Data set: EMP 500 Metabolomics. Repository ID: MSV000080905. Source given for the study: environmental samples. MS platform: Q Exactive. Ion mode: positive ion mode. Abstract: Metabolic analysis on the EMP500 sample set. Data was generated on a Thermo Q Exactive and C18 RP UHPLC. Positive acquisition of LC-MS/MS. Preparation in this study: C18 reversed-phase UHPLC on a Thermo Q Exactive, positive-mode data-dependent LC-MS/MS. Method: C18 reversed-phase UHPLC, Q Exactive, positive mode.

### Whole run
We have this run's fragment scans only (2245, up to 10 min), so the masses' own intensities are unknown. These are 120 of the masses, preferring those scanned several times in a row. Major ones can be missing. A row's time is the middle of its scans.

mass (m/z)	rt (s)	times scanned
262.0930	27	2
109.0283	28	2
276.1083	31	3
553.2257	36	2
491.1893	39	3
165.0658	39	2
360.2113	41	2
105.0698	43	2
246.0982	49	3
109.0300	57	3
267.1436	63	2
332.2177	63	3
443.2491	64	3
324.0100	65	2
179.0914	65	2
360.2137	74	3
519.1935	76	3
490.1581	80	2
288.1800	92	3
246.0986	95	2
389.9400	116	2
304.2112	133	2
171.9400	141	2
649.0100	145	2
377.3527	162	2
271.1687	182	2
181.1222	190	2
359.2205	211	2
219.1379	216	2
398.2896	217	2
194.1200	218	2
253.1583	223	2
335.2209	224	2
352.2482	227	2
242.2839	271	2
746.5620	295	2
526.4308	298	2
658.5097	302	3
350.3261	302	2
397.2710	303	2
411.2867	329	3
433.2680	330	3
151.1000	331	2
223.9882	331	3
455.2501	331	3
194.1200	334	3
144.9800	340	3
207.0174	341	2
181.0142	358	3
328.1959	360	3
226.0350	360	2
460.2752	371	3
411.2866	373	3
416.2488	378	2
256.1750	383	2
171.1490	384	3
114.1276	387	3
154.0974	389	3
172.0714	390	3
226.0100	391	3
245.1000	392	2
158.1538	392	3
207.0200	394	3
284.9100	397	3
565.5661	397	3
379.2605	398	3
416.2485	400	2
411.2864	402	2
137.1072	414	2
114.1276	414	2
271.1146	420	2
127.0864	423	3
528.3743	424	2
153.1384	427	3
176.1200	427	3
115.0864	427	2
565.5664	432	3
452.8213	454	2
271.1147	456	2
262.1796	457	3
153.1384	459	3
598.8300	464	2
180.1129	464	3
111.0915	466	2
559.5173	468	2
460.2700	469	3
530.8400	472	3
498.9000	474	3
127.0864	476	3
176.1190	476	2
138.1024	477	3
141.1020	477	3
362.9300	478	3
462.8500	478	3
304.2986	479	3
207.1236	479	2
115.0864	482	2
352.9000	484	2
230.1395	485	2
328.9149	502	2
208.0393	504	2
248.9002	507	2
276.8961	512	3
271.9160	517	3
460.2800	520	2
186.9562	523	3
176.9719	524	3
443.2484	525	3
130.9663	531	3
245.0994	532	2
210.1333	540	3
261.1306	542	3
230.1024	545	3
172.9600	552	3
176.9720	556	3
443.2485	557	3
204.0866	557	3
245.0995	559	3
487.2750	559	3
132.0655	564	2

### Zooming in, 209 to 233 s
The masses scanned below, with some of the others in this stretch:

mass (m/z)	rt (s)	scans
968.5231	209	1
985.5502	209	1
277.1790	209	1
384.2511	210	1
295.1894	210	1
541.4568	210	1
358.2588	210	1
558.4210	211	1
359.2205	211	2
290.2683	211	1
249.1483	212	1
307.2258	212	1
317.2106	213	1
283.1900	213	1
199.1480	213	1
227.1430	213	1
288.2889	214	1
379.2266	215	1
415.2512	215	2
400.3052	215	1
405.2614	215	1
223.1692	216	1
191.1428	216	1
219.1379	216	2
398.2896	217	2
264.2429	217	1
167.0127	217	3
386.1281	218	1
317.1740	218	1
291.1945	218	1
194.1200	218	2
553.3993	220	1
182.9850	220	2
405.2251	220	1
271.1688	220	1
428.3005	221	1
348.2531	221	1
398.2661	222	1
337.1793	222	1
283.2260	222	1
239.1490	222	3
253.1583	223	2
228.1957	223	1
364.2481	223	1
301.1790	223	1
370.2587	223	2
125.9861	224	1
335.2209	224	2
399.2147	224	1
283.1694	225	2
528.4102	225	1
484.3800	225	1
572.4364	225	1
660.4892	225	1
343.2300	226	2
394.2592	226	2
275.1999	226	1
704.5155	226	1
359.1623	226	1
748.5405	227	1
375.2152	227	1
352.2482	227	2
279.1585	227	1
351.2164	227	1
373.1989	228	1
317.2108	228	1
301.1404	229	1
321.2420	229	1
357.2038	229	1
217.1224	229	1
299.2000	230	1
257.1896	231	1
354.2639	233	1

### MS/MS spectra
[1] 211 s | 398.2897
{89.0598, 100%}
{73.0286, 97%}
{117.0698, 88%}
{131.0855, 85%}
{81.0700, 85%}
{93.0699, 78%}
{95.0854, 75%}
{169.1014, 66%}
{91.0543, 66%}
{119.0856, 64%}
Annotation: C22H40NO5+; most likely C22H36O5 as [M+NH4]+. No structure assigned. Estimated probability 0.88.
Peak assignments: 73.0286: C3H5O2+; 81.0700: C6H9+; 91.0543: C7H7+; 93.0699: C7H9+; 95.0854: C7H11+; 117.0698: C9H9+; 119.0856: C9H11+; 131.0855: C10H11+; 169.1014: C13H13+

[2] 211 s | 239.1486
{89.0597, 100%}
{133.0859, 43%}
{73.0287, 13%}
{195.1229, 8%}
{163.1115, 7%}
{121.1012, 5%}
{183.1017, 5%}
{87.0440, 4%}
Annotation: Likely pentaethylene glycol, OCCOCCOCCOCCOCCO (C10H22O6, [M+H]+). Estimated probability 0.84.
Chance of each structure for C10H22O6 [M+H]+: pentaethylene glycol, OCCOCCOCCOCCOCCO (84%); something else (16%)
Peak assignments: 73.0287: C3H5O2+; 87.0440: C4H7O2+; 89.0597: C4H9O2+ (C6H14O4 lost); 121.1012: C9H13+; 133.0859: C6H13O3+ (C4H10O3 lost); 195.1229: C8H19O5+ (C2H4O lost)

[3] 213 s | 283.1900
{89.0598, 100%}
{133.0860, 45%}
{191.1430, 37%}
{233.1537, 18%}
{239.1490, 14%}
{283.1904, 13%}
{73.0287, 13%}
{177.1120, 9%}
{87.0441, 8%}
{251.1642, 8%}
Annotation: Best ion formula, uncertain: C16H27O4+. Estimated probability 0.77.
Peak assignments: 73.0287: C3H5O2+; 87.0441: C4H7O2+ (C12H20O2 lost); 191.1430: C13H19O+ (C3H8O3 lost); 233.1537: C15H21O2+; 251.1642: C15H23O3+ (CH4O lost); 283.1904: C16H27O4+ (precursor)

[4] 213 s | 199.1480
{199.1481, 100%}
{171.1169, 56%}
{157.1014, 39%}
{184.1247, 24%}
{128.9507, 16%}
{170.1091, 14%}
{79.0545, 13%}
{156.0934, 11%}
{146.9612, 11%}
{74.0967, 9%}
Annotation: The ion is C15H19+. Estimated probability 0.99.
Peak assignments: 79.0545: C6H7+ (C9H12 lost); 156.0934: C12H12+•; 157.1014: C12H13+ (C3H6 lost); 170.1091: C13H14+•; 171.1169: C13H15+ (C2H4 lost); 184.1247: C14H16+•; 199.1481: C15H19+ (precursor)

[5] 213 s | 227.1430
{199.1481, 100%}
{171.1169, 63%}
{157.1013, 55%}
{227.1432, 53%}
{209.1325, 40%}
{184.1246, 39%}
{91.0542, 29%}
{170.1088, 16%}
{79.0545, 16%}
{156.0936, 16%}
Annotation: The ion is C16H19O+. Estimated probability 0.99.
Peak assignments: 79.0545: C6H7+ (C10H12O lost); 91.0542: C7H7+ (C9H12O lost); 156.0936: C12H12+•; 157.1013: C12H13+ (C4H6O lost); 170.1088: C13H14+•; 171.1169: C13H15+ (C3H4O lost); 184.1246: C14H16+•; 199.1481: C15H19+ (CO lost); 209.1325: C16H17+ (H2O lost); 227.1432: C16H19O+ (precursor)

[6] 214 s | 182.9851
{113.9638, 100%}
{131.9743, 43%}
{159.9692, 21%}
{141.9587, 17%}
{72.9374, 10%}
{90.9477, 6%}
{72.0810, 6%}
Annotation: Reads as inorganic or metal-containing ion. Estimated probability 0.80.

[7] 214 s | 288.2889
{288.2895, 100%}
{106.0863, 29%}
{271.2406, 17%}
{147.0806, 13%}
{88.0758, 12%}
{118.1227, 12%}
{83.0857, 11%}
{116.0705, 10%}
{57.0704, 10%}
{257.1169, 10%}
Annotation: Best ion formula, uncertain: C17H38NO2+. Estimated probability 0.68.
Chance of each structure for C17H34O2 [M+NH4]+: FA 17:0, CCCCCCCCCCCCCCCCC(=O)O (26%); Methyl hexadecanoate, CCCCCCCCCCCCCCCC(=O)OC (9%); something else (65%)
Peak assignments: 57.0704: C4H9+; 83.0857: C6H11+; 88.0758: C4H10NO+; 106.0863: C4H12NO2+ (C13H26 lost); 118.1227: C6H16NO+ (C11H22O lost); 288.2895: C17H38NO2+ (precursor)

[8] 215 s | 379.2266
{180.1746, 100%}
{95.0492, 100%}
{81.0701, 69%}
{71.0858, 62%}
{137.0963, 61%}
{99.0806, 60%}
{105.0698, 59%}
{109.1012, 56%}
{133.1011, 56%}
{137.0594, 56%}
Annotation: Small ions: 137.0963 C9H13O+, 133.1011 C10H13+, 109.1012 C8H13+, 105.0698 C8H9+, 99.0806 C6H11O+, 95.0492 C6H7O+, 81.0701 C6H9+, 71.0858 C5H11+.

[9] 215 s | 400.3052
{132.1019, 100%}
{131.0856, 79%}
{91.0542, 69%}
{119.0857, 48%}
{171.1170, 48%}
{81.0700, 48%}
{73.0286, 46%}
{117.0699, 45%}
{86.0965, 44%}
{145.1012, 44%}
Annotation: Best ion formula, uncertain: C22H42NO5+. Estimated probability 0.81.
Peak assignments: 73.0286: C3H5O2+; 81.0700: C6H9+; 91.0542: C7H7+; 117.0699: C9H9+; 119.0857: C9H11+; 131.0856: C10H11+; 145.1012: C11H13+; 171.1170: C13H15+

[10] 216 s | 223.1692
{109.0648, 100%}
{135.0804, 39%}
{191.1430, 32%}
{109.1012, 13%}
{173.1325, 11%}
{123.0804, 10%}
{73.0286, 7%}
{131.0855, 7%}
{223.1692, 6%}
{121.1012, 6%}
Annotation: The ion is C14H23O2+. Estimated probability 1.00.
Peak assignments: 73.0286: C3H5O2+ (C11H18 lost); 109.0648: C7H9O+ (C7H14O lost); 109.1012: C8H13+ (C6H10O2 lost); 121.1012: C9H13+ (C5H10O2 lost); 123.0804: C8H11O+ (C6H12O lost); 135.0804: C9H11O+ (C5H12O lost); 173.1325: C13H17+; 191.1430: C13H19O+ (CH4O lost); 223.1692: C14H23O2+ (precursor)

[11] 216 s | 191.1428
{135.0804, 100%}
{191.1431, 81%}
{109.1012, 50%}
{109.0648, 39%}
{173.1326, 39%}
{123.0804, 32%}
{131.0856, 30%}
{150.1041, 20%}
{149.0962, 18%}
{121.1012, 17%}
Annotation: The ion is C13H19O+. Estimated probability 1.00.
Peak assignments: 109.0648: C7H9O+ (C6H10 lost); 109.1012: C8H13+ (C5H6O lost); 121.1012: C9H13+ (C4H6O lost); 123.0804: C8H11O+ (C5H8 lost); 131.0856: C10H11+ (C3H8O lost); 135.0804: C9H11O+ (C4H8 lost); 149.0962: C10H13O+ (C3H6 lost); 150.1041: C10H14O+•; 173.1326: C13H17+ (H2O lost); 191.1431: C13H19O+ (precursor)

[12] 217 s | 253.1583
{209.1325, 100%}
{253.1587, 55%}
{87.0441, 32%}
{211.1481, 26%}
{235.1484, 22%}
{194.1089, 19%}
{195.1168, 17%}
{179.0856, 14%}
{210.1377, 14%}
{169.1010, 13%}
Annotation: The ion is C18H21O+. Estimated probability 0.99.
Peak assignments: 169.1010: C13H13+ (C5H8O lost); 179.0856: C14H11+ (C4H10O lost); 194.1089: C15H14+•; 195.1168: C15H15+ (C3H6O lost); 209.1325: C16H17+ (C2H4O lost); 211.1481: C16H19+ (C2H2O lost); 235.1484: C18H19+ (H2O lost); 253.1587: C18H21O+ (precursor)

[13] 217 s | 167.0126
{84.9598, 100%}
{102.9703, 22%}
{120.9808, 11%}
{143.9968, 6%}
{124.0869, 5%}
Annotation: Reads as inorganic or metal-containing ion. Estimated probability 0.80.

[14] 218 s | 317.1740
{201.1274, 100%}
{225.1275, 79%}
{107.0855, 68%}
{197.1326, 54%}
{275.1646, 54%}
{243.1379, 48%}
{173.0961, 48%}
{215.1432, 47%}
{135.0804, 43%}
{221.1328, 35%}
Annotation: The ion is C19H25O4+. Estimated probability 1.00.
Peak assignments: 107.0855: C8H11+; 135.0804: C9H11O+ (C10H14O3 lost); 173.0961: C12H13O+ (C7H12O3 lost); 197.1326: C15H17+ (C4H8O4 lost); 201.1274: C14H17O+ (C5H8O3 lost); 215.1432: C15H19O+ (C4H6O3 lost); 221.1328: C17H17+; 225.1275: C16H17O+ (C3H8O3 lost); 243.1379: C16H19O2+ (C3H6O2 lost); 275.1646: C17H23O3+ (C2H2O lost)

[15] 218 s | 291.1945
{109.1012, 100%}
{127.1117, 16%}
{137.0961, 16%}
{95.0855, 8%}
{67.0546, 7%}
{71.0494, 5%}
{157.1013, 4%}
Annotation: The ion is C18H27O3+. Estimated probability 1.00.
Peak assignments: 67.0546: C5H7+; 71.0494: C4H7O+; 95.0855: C7H11+ (C11H16O3 lost); 109.1012: C8H13+ (C10H14O3 lost); 127.1117: C8H15O+ (C10H12O2 lost); 137.0961: C9H13O+ (C9H14O2 lost); 157.1013: C12H13+ (C6H14O3 lost)

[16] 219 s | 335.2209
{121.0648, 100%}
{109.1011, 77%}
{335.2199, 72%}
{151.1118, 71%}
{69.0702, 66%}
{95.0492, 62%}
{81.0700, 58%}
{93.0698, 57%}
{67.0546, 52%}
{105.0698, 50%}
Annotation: The ion is C20H31O4+. Estimated probability 0.99.
Peak assignments: 67.0546: C5H7+; 69.0702: C5H9+; 81.0700: C6H9+; 93.0698: C7H9+; 95.0492: C6H7O+; 105.0698: C8H9+; 109.1011: C8H13+; 121.0648: C8H9O+; 151.1118: C10H15O+ (C10H16O3 lost); 335.2199: C20H31O4+ (precursor)

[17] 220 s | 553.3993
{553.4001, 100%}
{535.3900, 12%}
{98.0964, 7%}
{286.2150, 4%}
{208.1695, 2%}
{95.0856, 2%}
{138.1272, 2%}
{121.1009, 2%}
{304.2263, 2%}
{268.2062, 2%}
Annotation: The ion is C34H53N2O4+. Estimated probability 0.92.
Peak assignments: 95.0856: C7H11+; 98.0964: C6H12N+; 121.1009: C9H13+; 138.1272: C9H16N+; 208.1695: C13H22NO+; 268.2062: C19H26N+; 286.2150: C19H28NO+; 304.2263: C19H30NO2+; 535.3900: C34H51N2O3+ (H2O lost); 553.4001: C34H53N2O4+ (precursor)

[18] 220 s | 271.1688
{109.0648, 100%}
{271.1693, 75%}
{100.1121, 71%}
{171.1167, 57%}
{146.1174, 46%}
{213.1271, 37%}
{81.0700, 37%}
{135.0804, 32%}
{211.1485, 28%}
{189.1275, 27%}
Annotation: The ion is C18H23O2+. Estimated probability 1.00.
Peak assignments: 81.0700: C6H9+ (C12H14O2 lost); 109.0648: C7H9O+ (C11H14O lost); 135.0804: C9H11O+ (C9H12O lost); 171.1167: C13H15+ (C5H8O2 lost); 189.1275: C13H17O+ (C5H6O lost); 211.1485: C16H19+ (C2H4O2 lost); 213.1271: C15H17O+ (C3H6O lost); 271.1693: C18H23O2+ (precursor)

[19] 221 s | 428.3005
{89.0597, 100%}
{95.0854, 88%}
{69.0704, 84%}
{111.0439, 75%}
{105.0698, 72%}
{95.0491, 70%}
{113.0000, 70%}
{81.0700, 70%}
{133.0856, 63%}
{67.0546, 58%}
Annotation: Best ion formula, uncertain: C23H42NO6+. Estimated probability 0.59.
Peak assignments: 67.0546: C5H7+; 69.0704: C5H9+; 81.0700: C6H9+; 95.0491: C6H7O+; 95.0854: C7H11+; 105.0698: C8H9+; 111.0439: C6H7O2+

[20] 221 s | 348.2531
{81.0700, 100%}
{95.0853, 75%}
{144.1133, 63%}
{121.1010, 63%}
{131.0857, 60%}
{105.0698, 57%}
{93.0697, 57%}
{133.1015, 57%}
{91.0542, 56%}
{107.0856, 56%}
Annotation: The ion is C21H34NO3+. Estimated probability 1.00.
Chance of each structure for C21H30O3 [M+NH4]+: Bezisterim, C#CC1(O)CCC2C3C(O)C=C4CC(O)CCC4(C)C3CCC21C (17%); something else (83%)
Peak assignments: 81.0700: C6H9+; 91.0542: C7H7+; 93.0697: C7H9+; 95.0853: C7H11+; 105.0698: C8H9+; 107.0856: C8H11+; 121.1010: C9H13+; 131.0857: C10H11+; 133.1015: C10H13+

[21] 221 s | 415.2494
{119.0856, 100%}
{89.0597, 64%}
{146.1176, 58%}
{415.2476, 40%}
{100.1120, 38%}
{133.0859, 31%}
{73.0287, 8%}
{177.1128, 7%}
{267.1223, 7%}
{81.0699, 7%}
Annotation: Best ion formula, uncertain: C25H35O5+. This scan alone may not settle the call. Estimated probability 0.64.
Peak assignments: 73.0287: C3H5O2+; 81.0699: C6H9+; 119.0856: C9H11+; 267.1223: C14H19O5+ (C11H16 lost); 415.2476: C25H35O5+ (precursor)

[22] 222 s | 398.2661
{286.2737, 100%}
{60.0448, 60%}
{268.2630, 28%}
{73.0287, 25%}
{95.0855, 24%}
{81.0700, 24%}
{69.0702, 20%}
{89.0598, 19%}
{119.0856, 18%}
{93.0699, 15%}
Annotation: Small ions: 119.0856 C9H11+, 95.0855 C7H11+, 93.0699 C7H9+, 89.0598 C4H9O2+, 81.0700 C6H9+, 73.0287 C3H5O2+, 69.0702 C5H9+, 60.0448 C2H6NO+. Commonly read as 89.0598 (polyethylene glycol unit), though other structures fit. Tentative formulas, best first: C18H41NO6P+, score 0.43.

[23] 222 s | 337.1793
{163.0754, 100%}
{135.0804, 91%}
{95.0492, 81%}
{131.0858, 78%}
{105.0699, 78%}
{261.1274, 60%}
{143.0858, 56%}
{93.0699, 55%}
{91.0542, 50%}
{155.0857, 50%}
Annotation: Best ion formula, uncertain: C22H25O3+. Estimated probability 0.63.
Peak assignments: 91.0542: C7H7+; 93.0699: C7H9+; 95.0492: C6H7O+; 105.0699: C8H9+; 131.0858: C10H11+; 135.0804: C9H11O+; 143.0858: C11H11+ (C11H14O3 lost); 155.0857: C12H11+ (C10H14O3 lost); 163.0754: C10H11O2+ (C12H14O lost); 261.1274: C19H17O+ (C3H8O2 lost)

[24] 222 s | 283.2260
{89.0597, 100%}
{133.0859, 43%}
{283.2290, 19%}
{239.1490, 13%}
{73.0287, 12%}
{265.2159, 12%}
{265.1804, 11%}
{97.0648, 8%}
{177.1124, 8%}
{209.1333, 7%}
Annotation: Best ion formula, uncertain: C17H31O3+. May be an in-source fragment. Estimated probability 0.82.
Peak assignments: 73.0287: C3H5O2+; 97.0648: C6H9O+ (C11H22O2 lost); 265.2159: C17H29O2+ (H2O lost); 283.2290: C17H31O3+ (precursor)

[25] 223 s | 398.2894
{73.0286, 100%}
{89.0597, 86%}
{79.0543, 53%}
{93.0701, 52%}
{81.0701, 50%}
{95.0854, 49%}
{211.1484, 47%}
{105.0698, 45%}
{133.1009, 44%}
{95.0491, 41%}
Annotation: The ion is C22H40NO5+. Estimated probability 1.00.
Peak assignments: 73.0286: C3H5O2+; 79.0543: C6H7+; 81.0701: C6H9+; 93.0701: C7H9+; 95.0491: C6H7O+; 95.0854: C7H11+; 105.0698: C8H9+; 133.1009: C10H13+; 211.1484: C16H19+

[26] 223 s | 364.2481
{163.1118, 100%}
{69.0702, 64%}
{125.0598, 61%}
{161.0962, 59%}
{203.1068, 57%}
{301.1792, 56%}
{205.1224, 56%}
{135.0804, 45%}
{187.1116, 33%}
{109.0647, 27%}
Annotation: The ion is C21H34NO4+. Estimated probability 0.99.
Peak assignments: 69.0702: C5H9+; 109.0647: C7H9O+; 125.0598: C7H9O2+; 135.0804: C9H11O+; 161.0962: C11H13O+; 163.1118: C11H15O+; 187.1116: C13H15O+ (C8H19NO3 lost); 203.1068: C13H15O2+ (C8H19NO2 lost); 205.1224: C13H17O2+ (C8H17NO2 lost); 301.1792: C19H25O3+

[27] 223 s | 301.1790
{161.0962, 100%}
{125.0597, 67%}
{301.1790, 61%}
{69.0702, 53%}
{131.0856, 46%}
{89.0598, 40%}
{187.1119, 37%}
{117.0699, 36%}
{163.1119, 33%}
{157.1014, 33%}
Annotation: The ion is C19H25O3+. Estimated probability 1.00.
Peak assignments: 69.0702: C5H9+; 117.0699: C9H9+ (C10H16O3 lost); 125.0597: C7H9O2+ (C12H16O lost); 131.0856: C10H11+ (C9H14O3 lost); 157.1014: C12H13+ (C7H12O3 lost); 161.0962: C11H13O+ (C8H12O2 lost); 163.1119: C11H15O+ (C8H10O2 lost); 187.1119: C13H15O+ (C6H10O2 lost); 301.1790: C19H25O3+ (precursor)

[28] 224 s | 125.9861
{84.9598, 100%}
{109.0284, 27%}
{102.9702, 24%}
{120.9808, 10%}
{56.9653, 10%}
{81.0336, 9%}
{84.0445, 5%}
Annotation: Probably not a sample metabolite as such: calcium adduct ion, CaC3H4NO2+. Estimated probability 0.65.

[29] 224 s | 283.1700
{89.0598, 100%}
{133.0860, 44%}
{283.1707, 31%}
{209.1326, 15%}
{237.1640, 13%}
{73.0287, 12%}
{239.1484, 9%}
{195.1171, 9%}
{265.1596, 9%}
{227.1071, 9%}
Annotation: The ion is C19H23O2+. Estimated probability 0.99.
Peak assignments: 73.0287: C3H5O2+; 195.1171: C15H15+ (C4H8O2 lost); 209.1326: C16H17+ (C3H6O2 lost); 227.1071: C15H15O2+ (C4H8 lost); 237.1640: C18H21+ (CH2O2 lost); 265.1596: C19H21O+ (H2O lost); 283.1707: C19H23O2+ (precursor)

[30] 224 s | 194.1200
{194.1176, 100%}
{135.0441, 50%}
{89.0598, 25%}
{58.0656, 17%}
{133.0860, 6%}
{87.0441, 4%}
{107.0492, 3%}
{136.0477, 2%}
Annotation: C11H16NO2+; most likely C11H15NO2 as [M+H]+. No structure assigned. Estimated probability 0.81.
Chance of each structure for C11H15NO2 [M+H]+: Butyl 4-aminobenzoate, CCCCOC(=O)c1ccc(N)cc1 (20%); pentyl pyridine-4-carboxylate, CCCCCOC(=O)c1ccncc1 (4%); something else (76%)
Peak assignments: 58.0656: C3H8N+ (C8H8O2 lost); 87.0441: C4H7O2+ (C7H9N lost); 107.0492: C7H7O+ (C4H9NO lost); 135.0441: C8H7O2+ (C3H9N lost); 194.1176: C11H16NO2+ (precursor)

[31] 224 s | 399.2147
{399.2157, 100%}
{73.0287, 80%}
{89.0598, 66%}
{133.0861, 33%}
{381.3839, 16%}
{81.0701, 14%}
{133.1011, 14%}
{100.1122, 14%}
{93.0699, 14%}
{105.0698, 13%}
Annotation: C22H32NaO5+; most likely C22H32O5 as [M+Na]+. No structure assigned. This ion alone may not settle the call. Estimated probability 0.72.
Peak assignments: 73.0287: C3H5O2+; 81.0701: C6H9+; 93.0699: C7H9+; 105.0698: C8H9+; 133.1011: C10H13+; 399.2157: C22H32NaO5+ (precursor)

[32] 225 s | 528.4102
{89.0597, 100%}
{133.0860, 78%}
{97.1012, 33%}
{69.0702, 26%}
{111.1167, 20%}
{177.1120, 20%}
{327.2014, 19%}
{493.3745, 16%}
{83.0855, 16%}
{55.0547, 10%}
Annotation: C26H58NO9+; most likely C26H54O9 as [M+NH4]+. No structure assigned. Estimated probability 0.95.
Chance of each structure for C26H54O9 [M+NH4]+: CCCCCCCCCCC(O)COCCOCCOCCOCCOCCOCCOCCO (15%); OCCCCCCCCCCCCOCCOCCOCCOCCOCCOCCOCCO (in silico) (5%); CCCCCCCCCCCC(O)OCCOCCOCCOCCOCCOCCOCCO (in silico) (3%); something else (77%)
Peak assignments: 55.0547: C4H7+; 69.0702: C5H9+; 83.0855: C6H11+; 89.0597: C4H9O2+; 97.1012: C7H13+; 111.1167: C8H15+; 133.0860: C6H13O3+; 177.1120: C8H17O4+; 327.2014: C14H31O8+; 493.3745: C26H53O8+ (H2O + NH3 lost)

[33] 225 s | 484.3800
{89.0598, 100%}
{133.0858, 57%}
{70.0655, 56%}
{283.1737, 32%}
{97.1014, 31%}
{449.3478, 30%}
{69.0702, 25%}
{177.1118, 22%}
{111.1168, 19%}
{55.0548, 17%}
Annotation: The ion is C24H54NO8+. Estimated probability 1.00.
Peak assignments: 55.0548: C4H7+; 69.0702: C5H9+; 89.0598: C4H9O2+; 97.1014: C7H13+; 111.1168: C8H15+; 133.0858: C6H13O3+; 177.1118: C8H17O4+; 283.1737: C12H27O7+; 449.3478: C24H49O7+ (H2O + NH3 lost)

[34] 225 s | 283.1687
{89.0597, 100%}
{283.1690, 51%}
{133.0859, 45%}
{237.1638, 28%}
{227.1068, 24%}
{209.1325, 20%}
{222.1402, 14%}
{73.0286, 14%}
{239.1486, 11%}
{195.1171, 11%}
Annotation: The ion is C19H23O2+. Estimated probability 0.99.
Peak assignments: 73.0286: C3H5O2+; 195.1171: C15H15+ (C4H8O2 lost); 209.1325: C16H17+ (C3H6O2 lost); 222.1402: C17H18+•; 227.1068: C15H15O2+ (C4H8 lost); 237.1638: C18H21+ (CH2O2 lost); 283.1690: C19H23O2+ (precursor)

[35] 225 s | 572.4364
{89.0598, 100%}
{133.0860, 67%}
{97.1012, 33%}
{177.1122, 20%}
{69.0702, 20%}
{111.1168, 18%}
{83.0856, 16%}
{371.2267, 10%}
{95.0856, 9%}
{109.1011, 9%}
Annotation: C28H62NO10+; most likely C28H58O10 as [M+NH4]+. No structure assigned. Estimated probability 0.96.
Chance of each structure for C28H58O10 [M+NH4]+: CCCCCCCCCCC(O)COCCOCCOCCOCCOCCOCCOCCOCCO (19%); OCCCCCCCCCCCCOCCOCCOCCOCCOCCOCCOCCOCCO (in silico) (11%); something else (70%)
Peak assignments: 69.0702: C5H9+; 83.0856: C6H11+; 89.0598: C4H9O2+; 95.0856: C7H11+; 97.1012: C7H13+; 109.1011: C8H13+; 111.1168: C8H15+; 133.0860: C6H13O3+; 177.1122: C8H17O4+; 371.2267: C16H35O9+

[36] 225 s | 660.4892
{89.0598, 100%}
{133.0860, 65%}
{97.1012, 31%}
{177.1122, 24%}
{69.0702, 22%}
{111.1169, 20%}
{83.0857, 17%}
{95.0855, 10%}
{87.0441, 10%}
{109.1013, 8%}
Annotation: C32H70NO12+; most likely C32H66O12 as [M+NH4]+. No structure assigned. Estimated probability 0.83.
Peak assignments: 69.0702: C5H9+; 83.0857: C6H11+; 87.0441: C4H7O2+; 89.0598: C4H9O2+; 95.0855: C7H11+; 97.1012: C7H13+; 109.1013: C8H13+; 111.1169: C8H15+; 133.0860: C6H13O3+; 177.1122: C8H17O4+

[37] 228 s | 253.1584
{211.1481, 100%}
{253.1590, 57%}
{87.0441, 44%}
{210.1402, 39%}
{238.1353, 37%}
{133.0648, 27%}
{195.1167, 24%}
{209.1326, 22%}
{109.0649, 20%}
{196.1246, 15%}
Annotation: The ion is C18H21O+. Estimated probability 0.98.
Peak assignments: 109.0649: C7H9O+ (C11H12 lost); 133.0648: C9H9O+ (C9H12 lost); 195.1167: C15H15+ (C3H6O lost); 196.1246: C15H16+•; 209.1326: C16H17+ (C2H4O lost); 210.1402: C16H18+•; 211.1481: C16H19+ (C2H2O lost); 238.1353: C17H18O+•; 253.1590: C18H21O+ (precursor)

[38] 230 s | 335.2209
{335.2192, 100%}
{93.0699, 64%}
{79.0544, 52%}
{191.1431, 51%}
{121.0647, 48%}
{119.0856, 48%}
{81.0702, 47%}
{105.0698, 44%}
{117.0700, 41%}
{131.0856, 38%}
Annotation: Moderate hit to 7-hydroxy-1,4a-dimethyl-9-oxo-7-propan-2-yl-2,3,4,4b,5,6,10,10a-octahydrophenanthrene-1-carboxylic acid, CC(C)C1(O)C=C2C(=O)CC3C(C)(C(=O)O)CCCC3(C)C2CC1; C20H30O4 as [M+H]+. The formula is firmer than the structure.
Peak assignments: 79.0544: C6H7+; 81.0702: C6H9+; 93.0699: C7H9+; 105.0698: C8H9+; 117.0700: C9H9+; 119.0856: C9H11+; 121.0647: C8H9O+; 131.0856: C10H11+; 335.2192: C20H31O4+ (precursor)

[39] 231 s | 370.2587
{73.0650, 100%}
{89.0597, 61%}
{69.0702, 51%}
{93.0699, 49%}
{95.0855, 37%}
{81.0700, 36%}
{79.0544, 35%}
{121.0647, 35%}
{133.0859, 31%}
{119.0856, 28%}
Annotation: C20H36NO5+; most likely C20H32O5 as [M+NH4]+. No structure assigned. Estimated probability 0.87.
Chance of each structure for C20H32O5 [M+NH4]+: PGI2, CCCCCC(O)C=CC1C(O)CC2OC(=CCCCC(=O)O)CC21 (8%); Prostaglandin E2, CCCCCC(O)C=CC1C(O)CC(=O)C1CC=CCCCC(=O)O (5%); Thromboxane A2, CCCCCC(O)C=CC1OC2CC(O2)C1CC=CCCCC(=O)O (5%); 5-acetyl-6-formyl-9-hydroxyheptadeca-7,11-dienoic acid, CCCCCC=CCC(O)C=CC(C=O)C(CCCC(=O)O)C(C)=O (4%); something else (78%)
Peak assignments: 69.0702: C5H9+; 73.0650: C4H9O+; 79.0544: C6H7+; 81.0700: C6H9+; 93.0699: C7H9+; 95.0855: C7H11+; 119.0856: C9H11+; 121.0647: C8H9O+

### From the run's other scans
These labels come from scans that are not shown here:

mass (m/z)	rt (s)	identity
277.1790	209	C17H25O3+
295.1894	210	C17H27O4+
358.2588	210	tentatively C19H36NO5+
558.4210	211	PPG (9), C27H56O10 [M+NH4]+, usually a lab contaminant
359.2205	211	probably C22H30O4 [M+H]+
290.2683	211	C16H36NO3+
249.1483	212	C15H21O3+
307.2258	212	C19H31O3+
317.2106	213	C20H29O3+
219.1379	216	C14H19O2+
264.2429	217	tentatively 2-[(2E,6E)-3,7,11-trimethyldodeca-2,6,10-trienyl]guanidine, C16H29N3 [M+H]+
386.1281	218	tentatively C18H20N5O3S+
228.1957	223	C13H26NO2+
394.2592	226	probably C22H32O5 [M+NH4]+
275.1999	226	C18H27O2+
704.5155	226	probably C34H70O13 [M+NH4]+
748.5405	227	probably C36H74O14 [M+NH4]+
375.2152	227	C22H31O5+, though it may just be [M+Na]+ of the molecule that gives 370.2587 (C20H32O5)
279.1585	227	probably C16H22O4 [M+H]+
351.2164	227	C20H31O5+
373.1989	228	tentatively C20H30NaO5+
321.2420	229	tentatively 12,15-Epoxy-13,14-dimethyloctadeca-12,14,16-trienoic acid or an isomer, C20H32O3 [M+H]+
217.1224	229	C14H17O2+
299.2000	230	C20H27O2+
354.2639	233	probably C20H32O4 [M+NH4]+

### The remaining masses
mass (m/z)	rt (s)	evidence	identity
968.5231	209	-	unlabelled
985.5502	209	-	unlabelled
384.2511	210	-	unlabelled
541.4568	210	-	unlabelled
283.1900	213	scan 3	tentatively C16H27O4+
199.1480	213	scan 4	C15H19+
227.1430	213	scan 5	C16H19O+
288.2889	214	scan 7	tentatively C17H38NO2+
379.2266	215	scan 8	unlabelled
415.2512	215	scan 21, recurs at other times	tentatively C25H35O5+ (perhaps background, or a peak's tail)
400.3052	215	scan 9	tentatively C22H42NO5+
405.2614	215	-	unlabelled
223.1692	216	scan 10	C14H23O2+
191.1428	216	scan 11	C13H19O+
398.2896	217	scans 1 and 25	probably C22H36O5 [M+NH4]+
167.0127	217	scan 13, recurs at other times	probably an inorganic or metal-containing ion (perhaps background, or a peak's tail)
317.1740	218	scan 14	C19H25O4+
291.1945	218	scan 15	C18H27O3+
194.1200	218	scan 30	probably C11H15NO2 [M+H]+
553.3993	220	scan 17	C34H53N2O4+
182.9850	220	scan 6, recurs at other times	probably an inorganic or metal-containing ion (perhaps background, or a peak's tail)
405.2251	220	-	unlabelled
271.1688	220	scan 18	C18H23O2+
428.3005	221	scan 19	tentatively C23H42NO6+
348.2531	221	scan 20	C21H34NO3+
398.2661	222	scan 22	unlabelled
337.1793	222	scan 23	tentatively C22H25O3+
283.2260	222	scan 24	tentatively C17H31O3+
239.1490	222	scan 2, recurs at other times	likely pentaethylene glycol, C10H22O6 [M+H]+, usually a lab contaminant (perhaps background, or a peak's tail)
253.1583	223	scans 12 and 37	C18H21O+
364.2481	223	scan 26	C21H34NO4+
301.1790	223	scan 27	C19H25O3+
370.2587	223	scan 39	probably C20H32O5 [M+NH4]+
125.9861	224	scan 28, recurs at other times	probably a calcium adduct ion (perhaps background, or a peak's tail)
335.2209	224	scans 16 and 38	tentatively 7-hydroxy-1,4a-dimethyl-9-oxo-7-propan-2-yl-2,3,4,4b,5,6,10,10a-octahydrophenanthrene-1-carboxylic acid or an isomer, C20H30O4 [M+H]+
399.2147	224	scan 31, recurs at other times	probably C22H32O5 [M+Na]+ (perhaps background, or a peak's tail)
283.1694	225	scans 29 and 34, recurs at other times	C19H23O2+ (perhaps background, or a peak's tail)
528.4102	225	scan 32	probably C26H54O9 [M+NH4]+
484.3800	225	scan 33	C24H54NO8+
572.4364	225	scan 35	probably C28H58O10 [M+NH4]+
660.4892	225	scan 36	probably C32H66O12 [M+NH4]+
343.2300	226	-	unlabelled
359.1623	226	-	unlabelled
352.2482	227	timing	probably [M+NH4]+ of the molecule that gives 335.2209 (C20H30O4)
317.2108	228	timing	probably [M+H-H2O]+ of the molecule that gives 335.2209 (C20H30O4)
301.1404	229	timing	probably [M+Na]+ of the molecule that gives 279.1585 (C16H22O4)
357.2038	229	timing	probably [M+Na]+ of the molecule that gives 335.2209 (C20H30O4)
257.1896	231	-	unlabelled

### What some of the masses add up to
- At 224 s, 4 masses probably come from one molecule, tentatively 7-hydroxy-1,4a-dimethyl-9-oxo-7-propan-2-yl-2,3,4,4b,5,6,10,10a-octahydrophenanthrene-1-carboxylic acid or an isomer (C20H30O4): 335.2209 [M+H]+, 357.2038 [M+Na]+, 352.2482 [M+NH4]+ and 317.2108 [M+H-H2O]+.
- At 227 s, 2 masses probably come from one molecule, C16H22O4: 279.1585 [M+H]+ and 301.1404 [M+Na]+.